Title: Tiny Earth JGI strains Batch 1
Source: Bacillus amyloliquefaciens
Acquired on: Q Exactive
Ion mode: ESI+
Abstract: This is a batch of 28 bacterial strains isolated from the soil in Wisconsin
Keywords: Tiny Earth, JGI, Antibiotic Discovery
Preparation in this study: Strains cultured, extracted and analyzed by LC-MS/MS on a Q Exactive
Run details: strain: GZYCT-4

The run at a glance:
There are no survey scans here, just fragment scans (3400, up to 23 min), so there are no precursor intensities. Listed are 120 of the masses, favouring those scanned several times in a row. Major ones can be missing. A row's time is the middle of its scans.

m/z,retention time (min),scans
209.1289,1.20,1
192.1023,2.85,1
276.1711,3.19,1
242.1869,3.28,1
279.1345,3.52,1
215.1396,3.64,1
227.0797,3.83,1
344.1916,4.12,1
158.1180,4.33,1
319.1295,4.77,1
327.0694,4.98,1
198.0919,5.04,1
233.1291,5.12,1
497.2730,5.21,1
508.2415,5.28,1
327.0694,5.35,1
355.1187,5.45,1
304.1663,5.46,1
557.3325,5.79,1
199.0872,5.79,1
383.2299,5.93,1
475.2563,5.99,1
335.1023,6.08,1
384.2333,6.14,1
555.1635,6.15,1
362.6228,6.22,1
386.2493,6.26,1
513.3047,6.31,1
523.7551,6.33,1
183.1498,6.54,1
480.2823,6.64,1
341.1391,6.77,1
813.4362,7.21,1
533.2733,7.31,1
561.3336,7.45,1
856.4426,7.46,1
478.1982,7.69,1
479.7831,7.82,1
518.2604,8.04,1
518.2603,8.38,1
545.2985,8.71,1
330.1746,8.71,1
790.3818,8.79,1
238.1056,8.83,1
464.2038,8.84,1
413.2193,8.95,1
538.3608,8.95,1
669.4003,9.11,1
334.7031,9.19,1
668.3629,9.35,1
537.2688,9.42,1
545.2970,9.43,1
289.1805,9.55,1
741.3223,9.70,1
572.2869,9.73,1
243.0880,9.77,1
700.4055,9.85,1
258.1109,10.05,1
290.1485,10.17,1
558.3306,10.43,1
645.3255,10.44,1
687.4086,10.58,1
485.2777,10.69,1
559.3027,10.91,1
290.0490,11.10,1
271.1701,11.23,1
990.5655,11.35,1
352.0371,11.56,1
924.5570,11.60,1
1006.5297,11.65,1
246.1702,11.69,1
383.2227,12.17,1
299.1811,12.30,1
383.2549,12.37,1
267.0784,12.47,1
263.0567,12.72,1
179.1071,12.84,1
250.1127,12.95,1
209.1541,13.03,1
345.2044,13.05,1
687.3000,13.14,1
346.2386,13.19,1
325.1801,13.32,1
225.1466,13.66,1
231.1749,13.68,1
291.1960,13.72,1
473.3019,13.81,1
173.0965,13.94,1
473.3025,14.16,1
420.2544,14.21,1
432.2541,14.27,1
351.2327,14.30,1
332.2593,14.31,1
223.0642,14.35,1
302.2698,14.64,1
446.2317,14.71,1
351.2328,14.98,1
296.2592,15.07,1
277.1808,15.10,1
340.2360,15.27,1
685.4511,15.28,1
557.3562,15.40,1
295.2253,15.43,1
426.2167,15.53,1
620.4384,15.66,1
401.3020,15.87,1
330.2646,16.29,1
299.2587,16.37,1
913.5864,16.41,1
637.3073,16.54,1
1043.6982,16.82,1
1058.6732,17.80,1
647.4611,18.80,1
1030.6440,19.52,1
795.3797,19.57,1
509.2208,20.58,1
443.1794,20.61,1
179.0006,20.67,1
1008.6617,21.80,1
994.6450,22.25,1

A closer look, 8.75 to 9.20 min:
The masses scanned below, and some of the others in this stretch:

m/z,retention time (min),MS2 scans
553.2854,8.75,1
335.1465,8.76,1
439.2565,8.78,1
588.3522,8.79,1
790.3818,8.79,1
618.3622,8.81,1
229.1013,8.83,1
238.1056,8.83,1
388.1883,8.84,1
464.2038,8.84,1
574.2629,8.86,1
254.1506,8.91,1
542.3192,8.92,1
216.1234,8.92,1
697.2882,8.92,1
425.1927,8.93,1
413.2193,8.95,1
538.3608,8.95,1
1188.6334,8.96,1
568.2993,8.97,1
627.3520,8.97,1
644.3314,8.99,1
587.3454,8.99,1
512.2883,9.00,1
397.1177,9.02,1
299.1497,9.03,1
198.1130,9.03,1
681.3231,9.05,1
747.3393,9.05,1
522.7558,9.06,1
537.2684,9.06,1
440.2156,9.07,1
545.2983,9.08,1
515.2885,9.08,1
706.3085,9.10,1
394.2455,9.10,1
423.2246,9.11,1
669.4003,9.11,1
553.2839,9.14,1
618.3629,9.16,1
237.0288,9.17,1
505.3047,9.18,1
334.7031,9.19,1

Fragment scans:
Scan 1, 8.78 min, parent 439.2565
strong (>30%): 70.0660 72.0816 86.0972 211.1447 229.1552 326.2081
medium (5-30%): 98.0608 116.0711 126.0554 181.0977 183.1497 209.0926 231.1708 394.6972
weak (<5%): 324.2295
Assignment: Likely formula C21H34N4O6 ([M+H]+, ion C21H35N4O6+). Confidence 0.97.
Peak assignments:
- 70.0660 C4H8N+
- 72.0816 C4H10N+
- 86.0972 C5H12N+
- 98.0608 C5H8NO+
- 116.0711 C5H10NO2+
- 126.0554 C6H8NO2+
- 181.0977 C9H13N2O2+
- 183.1497 C10H19N2O+
- 209.0926 C10H13N2O3+
- 211.1447 C11H19N2O2+
- 229.1552 C11H21N2O3+
- 231.1708 C11H23N2O3+
- 324.2295 C17H30N3O3+ (loss of C4H5NO3)
- 326.2081 C16H28N3O4+ (loss of C5H7NO2)

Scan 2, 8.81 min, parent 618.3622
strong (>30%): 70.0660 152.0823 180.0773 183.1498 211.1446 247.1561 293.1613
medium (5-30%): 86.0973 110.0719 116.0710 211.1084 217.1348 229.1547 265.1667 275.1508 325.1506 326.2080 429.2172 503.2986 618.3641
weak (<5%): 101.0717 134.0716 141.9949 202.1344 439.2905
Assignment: Likely formula C30H47N7O7 ([M+H]+, ion C30H48N7O7+). Confidence 0.97. Class: Polypeptides.
Peak assignments:
- 70.0660 C4H8N+
- 86.0973 C5H12N+
- 101.0717 C4H9N2O+
- 110.0719 C5H8N3+
- 116.0710 C5H10NO2+
- 134.0716 C7H8N3+
- 152.0823 C7H10N3O+
- 180.0773 C8H10N3O2+
- 183.1498 C10H19N2O+
- 202.1344 C12H16N3+
- 211.1084 C10H15N2O3+
- 211.1446 C11H19N2O2+
- 217.1348 C13H17N2O+
- 229.1547 C11H21N2O3+
- 247.1561 C13H19N4O+
- 265.1667 C13H21N4O2+
- 326.2080 C16H28N3O4+
- 439.2905 C17H39N6O7+ (loss of C13H9N)
- 503.2986 C25H39N6O5+ (loss of C5H9NO2)
- 618.3641 precursor

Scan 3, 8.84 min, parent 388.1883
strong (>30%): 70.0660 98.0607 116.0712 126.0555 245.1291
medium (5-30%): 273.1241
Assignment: Likely formula C20H25N3O5 ([M+H]+, ion C20H26N3O5+). Confidence 0.98. Class: Carboxylic acids and derivatives.
Ranked candidates for C20H25N3O5 [M+H]+:
- O=CN1CCCC1C(=O)NC(Cc1ccccc1)C(=O)N1CCCC1C(=O)O (in silico) 0.20
- O=C1CCN(C(=O)NC(Cc2ccccc2)C(=O)N2CCCC2C(=O)O)CC1 0.03
- other 0.77
Peak assignments:
- 70.0660 C4H8N+
- 98.0607 C5H8NO+
- 116.0712 C5H10NO2+
- 126.0555 C6H8NO2+
- 245.1291 C14H17N2O2+ (loss of C6H9NO3)
- 273.1241 C15H17N2O3+ (loss of C5H9NO2)

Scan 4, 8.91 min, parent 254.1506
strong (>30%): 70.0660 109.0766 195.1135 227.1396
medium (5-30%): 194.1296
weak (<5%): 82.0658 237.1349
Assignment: Likely formula C12H19N3O3 ([M+H]+, ion C12H20N3O3+). Confidence 0.96. Class: Carboxylic acids and derivatives.
Ranked candidates for C12H19N3O3 [M+H]+:
- CC(C)C(NC(=O)C1CCCN1CC#N)C(=O)O (in silico) 0.16
- other 0.84
Peak assignments:
- 70.0660 C4H8N+ (loss of C8H12N2O3)
- 82.0658 C5H8N+ (loss of C7H12N2O3)
- 109.0766 C6H9N2+ (loss of C6H11NO3)
- 194.1296 C10H16N3O+ (loss of C2H4O2)
- 195.1135 C10H15N2O2+ (loss of C2H5NO)
- 227.1396 C11H19N2O3+ (loss of HCN)

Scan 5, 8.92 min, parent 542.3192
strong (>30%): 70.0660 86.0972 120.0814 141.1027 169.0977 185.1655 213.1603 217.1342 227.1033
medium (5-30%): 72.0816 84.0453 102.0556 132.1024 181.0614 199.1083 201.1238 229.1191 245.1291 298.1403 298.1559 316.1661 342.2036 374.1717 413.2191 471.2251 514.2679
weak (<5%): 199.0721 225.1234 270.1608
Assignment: Likely formula C25H43N5O8 ([M+H]+, ion C25H44N5O8+). Confidence 0.84. Class: Polypeptides.
Peak assignments:
- 70.0660 C4H8N+
- 72.0816 C4H10N+
- 84.0453 C4H6NO+
- 86.0972 C5H12N+
- 102.0556 C4H8NO2+
- 120.0814 C8H10N+
- 132.1024 C6H14NO2+
- 141.1027 C7H13N2O+
- 169.0977 C8H13N2O2+
- 181.0614 C8H9N2O3+
- 185.1655 C10H21N2O+
- 199.0721 C8H11N2O4+
- 199.1083 C9H15N2O3+
- 201.1238 C9H17N2O3+
- 213.1603 C11H21N2O2+
- 217.1342 C13H17N2O+
- 225.1234 C11H17N2O3+
- 227.1033 C10H15N2O4+
- 229.1191 C10H17N2O4+
- 245.1291 C14H17N2O2+
- 270.1608 C16H20N3O+
- 298.1403 C13H20N3O5+
- 298.1559 C17H20N3O2+
- 342.2036 C16H28N3O5+

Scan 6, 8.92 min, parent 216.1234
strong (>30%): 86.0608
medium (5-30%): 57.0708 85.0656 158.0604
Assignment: The ion is C10H18NO4+. Confidence 1.00. Class: Carboxylic acids and derivatives.
Peak assignments:
- 57.0708 C4H9+ (loss of C6H9NO4)
- 85.0656 C5H9O+ (loss of C5H9NO3)
- 86.0608 C4H8NO+ (loss of C6H10O3)

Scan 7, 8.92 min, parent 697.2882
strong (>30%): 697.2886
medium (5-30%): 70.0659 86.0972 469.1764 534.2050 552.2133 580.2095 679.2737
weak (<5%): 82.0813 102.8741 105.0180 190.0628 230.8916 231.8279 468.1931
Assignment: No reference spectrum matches. Ranked ion formulas (unconfirmed): C38H41N4O9+, score 0.26. Low-mass fragments fit 86.0972 C5H12N+. Possible markers: 86.0972 (leucine or isoleucine immonium).

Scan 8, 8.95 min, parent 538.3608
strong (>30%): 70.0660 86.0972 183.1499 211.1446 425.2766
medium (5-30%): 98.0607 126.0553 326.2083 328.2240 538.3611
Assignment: Likely formula C27H47N5O6 ([M+H]+, ion C27H48N5O6+). Confidence 0.99. Class: Polypeptides.
Peak assignments:
- 70.0660 C4H8N+
- 86.0972 C5H12N+
- 98.0607 C5H8NO+
- 126.0553 C6H8NO2+
- 183.1499 C10H19N2O+
- 211.1446 C11H19N2O2+
- 326.2083 C16H28N3O4+
- 328.2240 C16H30N3O4+
- 425.2766 C21H37N4O5+ (loss of C6H11NO)
- 538.3611 precursor

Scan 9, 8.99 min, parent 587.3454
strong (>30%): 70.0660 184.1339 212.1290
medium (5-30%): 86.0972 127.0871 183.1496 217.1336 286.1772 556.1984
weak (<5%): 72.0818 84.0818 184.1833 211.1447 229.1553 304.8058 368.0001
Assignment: Likely formula C31H46N4O7 ([M+H]+, ion C31H47N4O7+). A better scan would help confirm this. Confidence 0.73.
Peak assignments:
- 70.0660 C4H8N+
- 72.0818 C4H10N+
- 84.0818 C5H10N+
- 86.0972 C5H12N+
- 127.0871 C6H11N2O+
- 183.1496 C10H19N2O+
- 184.1339 C10H18NO2+
- 211.1447 C11H19N2O2+
- 212.1290 C11H18NO3+
- 217.1336 C13H17N2O+
- 229.1553 C11H21N2O3+
- 286.1772 C13H24N3O4+

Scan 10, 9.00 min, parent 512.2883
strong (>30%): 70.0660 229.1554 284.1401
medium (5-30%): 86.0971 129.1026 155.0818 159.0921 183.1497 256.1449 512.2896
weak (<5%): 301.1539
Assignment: Likely formula C27H37N5O5 ([M+H]+, ion C27H38N5O5+). Confidence 0.85.
Peak assignments:
- 70.0660 C4H8N+
- 86.0971 C5H12N+
- 129.1026 C6H13N2O+
- 155.0818 C7H11N2O2+
- 159.0921 C10H11N2+
- 183.1497 C10H19N2O+
- 229.1554 C11H21N2O3+
- 256.1449 C15H18N3O+
- 284.1401 C16H18N3O2+
- 512.2896 precursor

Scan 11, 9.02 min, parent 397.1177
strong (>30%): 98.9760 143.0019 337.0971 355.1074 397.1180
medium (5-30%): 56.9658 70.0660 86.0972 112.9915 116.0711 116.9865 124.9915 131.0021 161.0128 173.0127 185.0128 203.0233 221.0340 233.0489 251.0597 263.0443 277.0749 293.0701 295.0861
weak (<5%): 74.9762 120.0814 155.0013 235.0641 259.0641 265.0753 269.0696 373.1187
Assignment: Reads as calcium adduct ion (CaC17H25O8+). Confidence 0.55.

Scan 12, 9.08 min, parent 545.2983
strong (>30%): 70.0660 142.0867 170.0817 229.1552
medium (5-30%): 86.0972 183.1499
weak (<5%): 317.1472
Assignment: Likely formula C28H40N4O7 ([M+H]+, ion C28H41N4O7+). Confidence 0.98.
Ranked candidates for C28H40N4O7 [M+H]+:
- CCC(C)C(NC(=O)C1CCCN1C(=O)C(Cc1ccccc1)NC(=O)C1CCCN1C(=O)C(C)O)C(=O)O (in silico) 0.07
- CC(C)CC(NC(=O)C1CCCN1C(=O)C(Cc1ccccc1)NC(=O)C1CCCN1C(=O)C(C)O)C(=O)O (in silico) 0.03
- other 0.90
Peak assignments:
- 70.0660 C4H8N+
- 86.0972 C5H12N+
- 142.0867 C7H12NO2+
- 170.0817 C8H12NO3+
- 183.1499 C10H19N2O+
- 229.1552 C11H21N2O3+
- 317.1472 C12H21N4O6+

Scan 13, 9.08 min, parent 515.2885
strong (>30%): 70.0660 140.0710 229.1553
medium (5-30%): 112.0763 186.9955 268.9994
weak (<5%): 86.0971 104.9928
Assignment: The ion is C27H39N4O6+. Confidence 0.95.
Peak assignments:
- 70.0660 C4H8N+
- 86.0971 C5H12N+
- 112.0763 C6H10NO+
- 140.0710 C7H10NO2+
- 229.1553 C11H21N2O3+

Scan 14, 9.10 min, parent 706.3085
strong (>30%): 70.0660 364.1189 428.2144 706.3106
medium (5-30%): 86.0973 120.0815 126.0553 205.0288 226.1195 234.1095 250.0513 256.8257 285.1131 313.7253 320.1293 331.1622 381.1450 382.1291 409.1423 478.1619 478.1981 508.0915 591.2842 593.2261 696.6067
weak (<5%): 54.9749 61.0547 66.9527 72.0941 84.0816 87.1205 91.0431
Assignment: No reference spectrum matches. Formula: undetermined. Low-mass fragments fit 126.0553 C6H8NO2+, 120.0815 C8H10N+, 84.0816 C5H10N+.

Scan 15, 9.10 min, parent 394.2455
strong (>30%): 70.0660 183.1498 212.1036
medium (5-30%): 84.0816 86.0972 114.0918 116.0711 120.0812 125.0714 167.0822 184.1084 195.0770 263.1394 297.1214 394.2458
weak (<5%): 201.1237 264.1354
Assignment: Likely formula C19H31N5O4 ([M+H]+, ion C19H32N5O4+). Confidence 0.95.
Peak assignments:
- 70.0660 C4H8N+
- 84.0816 C5H10N+
- 86.0972 C5H12N+
- 114.0918 C6H12NO+
- 116.0711 C5H10NO2+
- 120.0812 C8H10N+
- 125.0714 C6H9N2O+
- 167.0822 C8H11N2O2+
- 183.1498 C10H19N2O+
- 184.1084 C8H14N3O2+
- 195.0770 C9H11N2O3+ (loss of C10H21N3O)
- 201.1237 C9H17N2O3+ (loss of C10H15N3O)
- 212.1036 C9H14N3O3+ (loss of C10H18N2O)
- 263.1394 C14H19N2O3+ (loss of C5H13N3O)
- 264.1354 C13H18N3O3+ (loss of C6H14N2O)
- 394.2458 precursor

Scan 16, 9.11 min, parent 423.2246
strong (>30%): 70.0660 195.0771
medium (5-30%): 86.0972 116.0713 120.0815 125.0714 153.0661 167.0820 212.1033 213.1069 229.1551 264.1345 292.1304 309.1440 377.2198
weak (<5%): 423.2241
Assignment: Likely formula C20H30N4O6 ([M+H]+, ion C20H31N4O6+). Confidence 0.79.
Peak assignments:
- 70.0660 C4H8N+
- 86.0972 C5H12N+
- 116.0713 C5H10NO2+
- 120.0815 C8H10N+
- 125.0714 C6H9N2O+
- 153.0661 C7H9N2O2+
- 167.0820 C8H11N2O2+
- 195.0771 C9H11N2O3+
- 212.1033 C9H14N3O3+
- 229.1551 C11H21N2O3+ (loss of C9H10N2O3)
- 264.1345 C13H18N3O3+ (loss of C7H13NO3)
- 292.1304 C14H18N3O4+ (loss of C6H13NO2)
- 377.2198 C19H29N4O4+ (loss of CH2O2)
- 423.2241 precursor

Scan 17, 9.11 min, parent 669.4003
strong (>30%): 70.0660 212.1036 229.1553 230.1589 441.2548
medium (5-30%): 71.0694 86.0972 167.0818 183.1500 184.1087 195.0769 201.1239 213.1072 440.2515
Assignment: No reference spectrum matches. Formula: undetermined. Low-mass fragments fit 167.0818 C8H11N2O2+, 86.0972 C5H12N+.

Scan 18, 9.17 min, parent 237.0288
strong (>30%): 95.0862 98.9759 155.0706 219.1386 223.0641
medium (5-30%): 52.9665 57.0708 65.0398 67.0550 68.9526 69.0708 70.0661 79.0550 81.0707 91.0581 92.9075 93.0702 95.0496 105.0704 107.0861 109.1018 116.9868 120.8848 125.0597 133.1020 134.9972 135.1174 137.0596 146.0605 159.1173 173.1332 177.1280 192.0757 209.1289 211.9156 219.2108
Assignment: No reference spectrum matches. Formula: undetermined.

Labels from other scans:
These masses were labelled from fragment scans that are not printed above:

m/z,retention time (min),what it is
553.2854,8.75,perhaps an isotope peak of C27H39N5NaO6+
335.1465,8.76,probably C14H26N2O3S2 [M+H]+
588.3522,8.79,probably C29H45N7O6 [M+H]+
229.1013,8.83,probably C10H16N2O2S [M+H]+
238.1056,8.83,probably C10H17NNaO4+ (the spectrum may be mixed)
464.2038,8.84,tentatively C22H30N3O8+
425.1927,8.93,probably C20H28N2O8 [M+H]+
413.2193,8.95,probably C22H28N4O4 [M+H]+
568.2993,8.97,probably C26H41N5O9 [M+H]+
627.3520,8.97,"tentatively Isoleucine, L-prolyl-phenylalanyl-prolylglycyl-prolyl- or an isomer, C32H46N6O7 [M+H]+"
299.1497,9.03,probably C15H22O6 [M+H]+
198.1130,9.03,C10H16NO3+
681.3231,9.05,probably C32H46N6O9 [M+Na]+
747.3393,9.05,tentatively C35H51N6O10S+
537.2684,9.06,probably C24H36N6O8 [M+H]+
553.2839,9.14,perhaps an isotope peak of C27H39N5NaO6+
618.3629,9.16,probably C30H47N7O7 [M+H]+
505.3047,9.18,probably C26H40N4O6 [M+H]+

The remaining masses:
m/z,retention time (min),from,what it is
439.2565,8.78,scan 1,probably C21H34N4O6 [M+H]+
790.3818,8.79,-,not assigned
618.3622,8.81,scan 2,probably C30H47N7O7 [M+H]+
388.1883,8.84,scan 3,probably C20H25N3O5 [M+H]+
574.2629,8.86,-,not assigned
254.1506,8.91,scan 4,probably C12H19N3O3 [M+H]+
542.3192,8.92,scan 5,probably C25H43N5O8 [M+H]+
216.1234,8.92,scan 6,C10H18NO4+
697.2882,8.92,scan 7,not assigned
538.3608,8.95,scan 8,probably C27H47N5O6 [M+H]+
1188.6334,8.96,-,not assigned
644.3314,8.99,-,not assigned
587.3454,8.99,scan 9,probably C31H46N4O7 [M+H]+
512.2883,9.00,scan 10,probably C27H37N5O5 [M+H]+
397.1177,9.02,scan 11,probably a calcium adduct ion
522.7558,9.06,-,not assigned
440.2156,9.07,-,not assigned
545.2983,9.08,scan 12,probably C28H40N4O7 [M+H]+
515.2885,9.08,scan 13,C27H39N4O6+
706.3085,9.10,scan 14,not assigned
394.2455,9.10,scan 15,probably C19H31N5O4 [M+H]+
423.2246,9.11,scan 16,probably C20H30N4O6 [M+H]+
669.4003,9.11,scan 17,not assigned
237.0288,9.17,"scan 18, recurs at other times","not assigned (perhaps background, or a peak's tail)"
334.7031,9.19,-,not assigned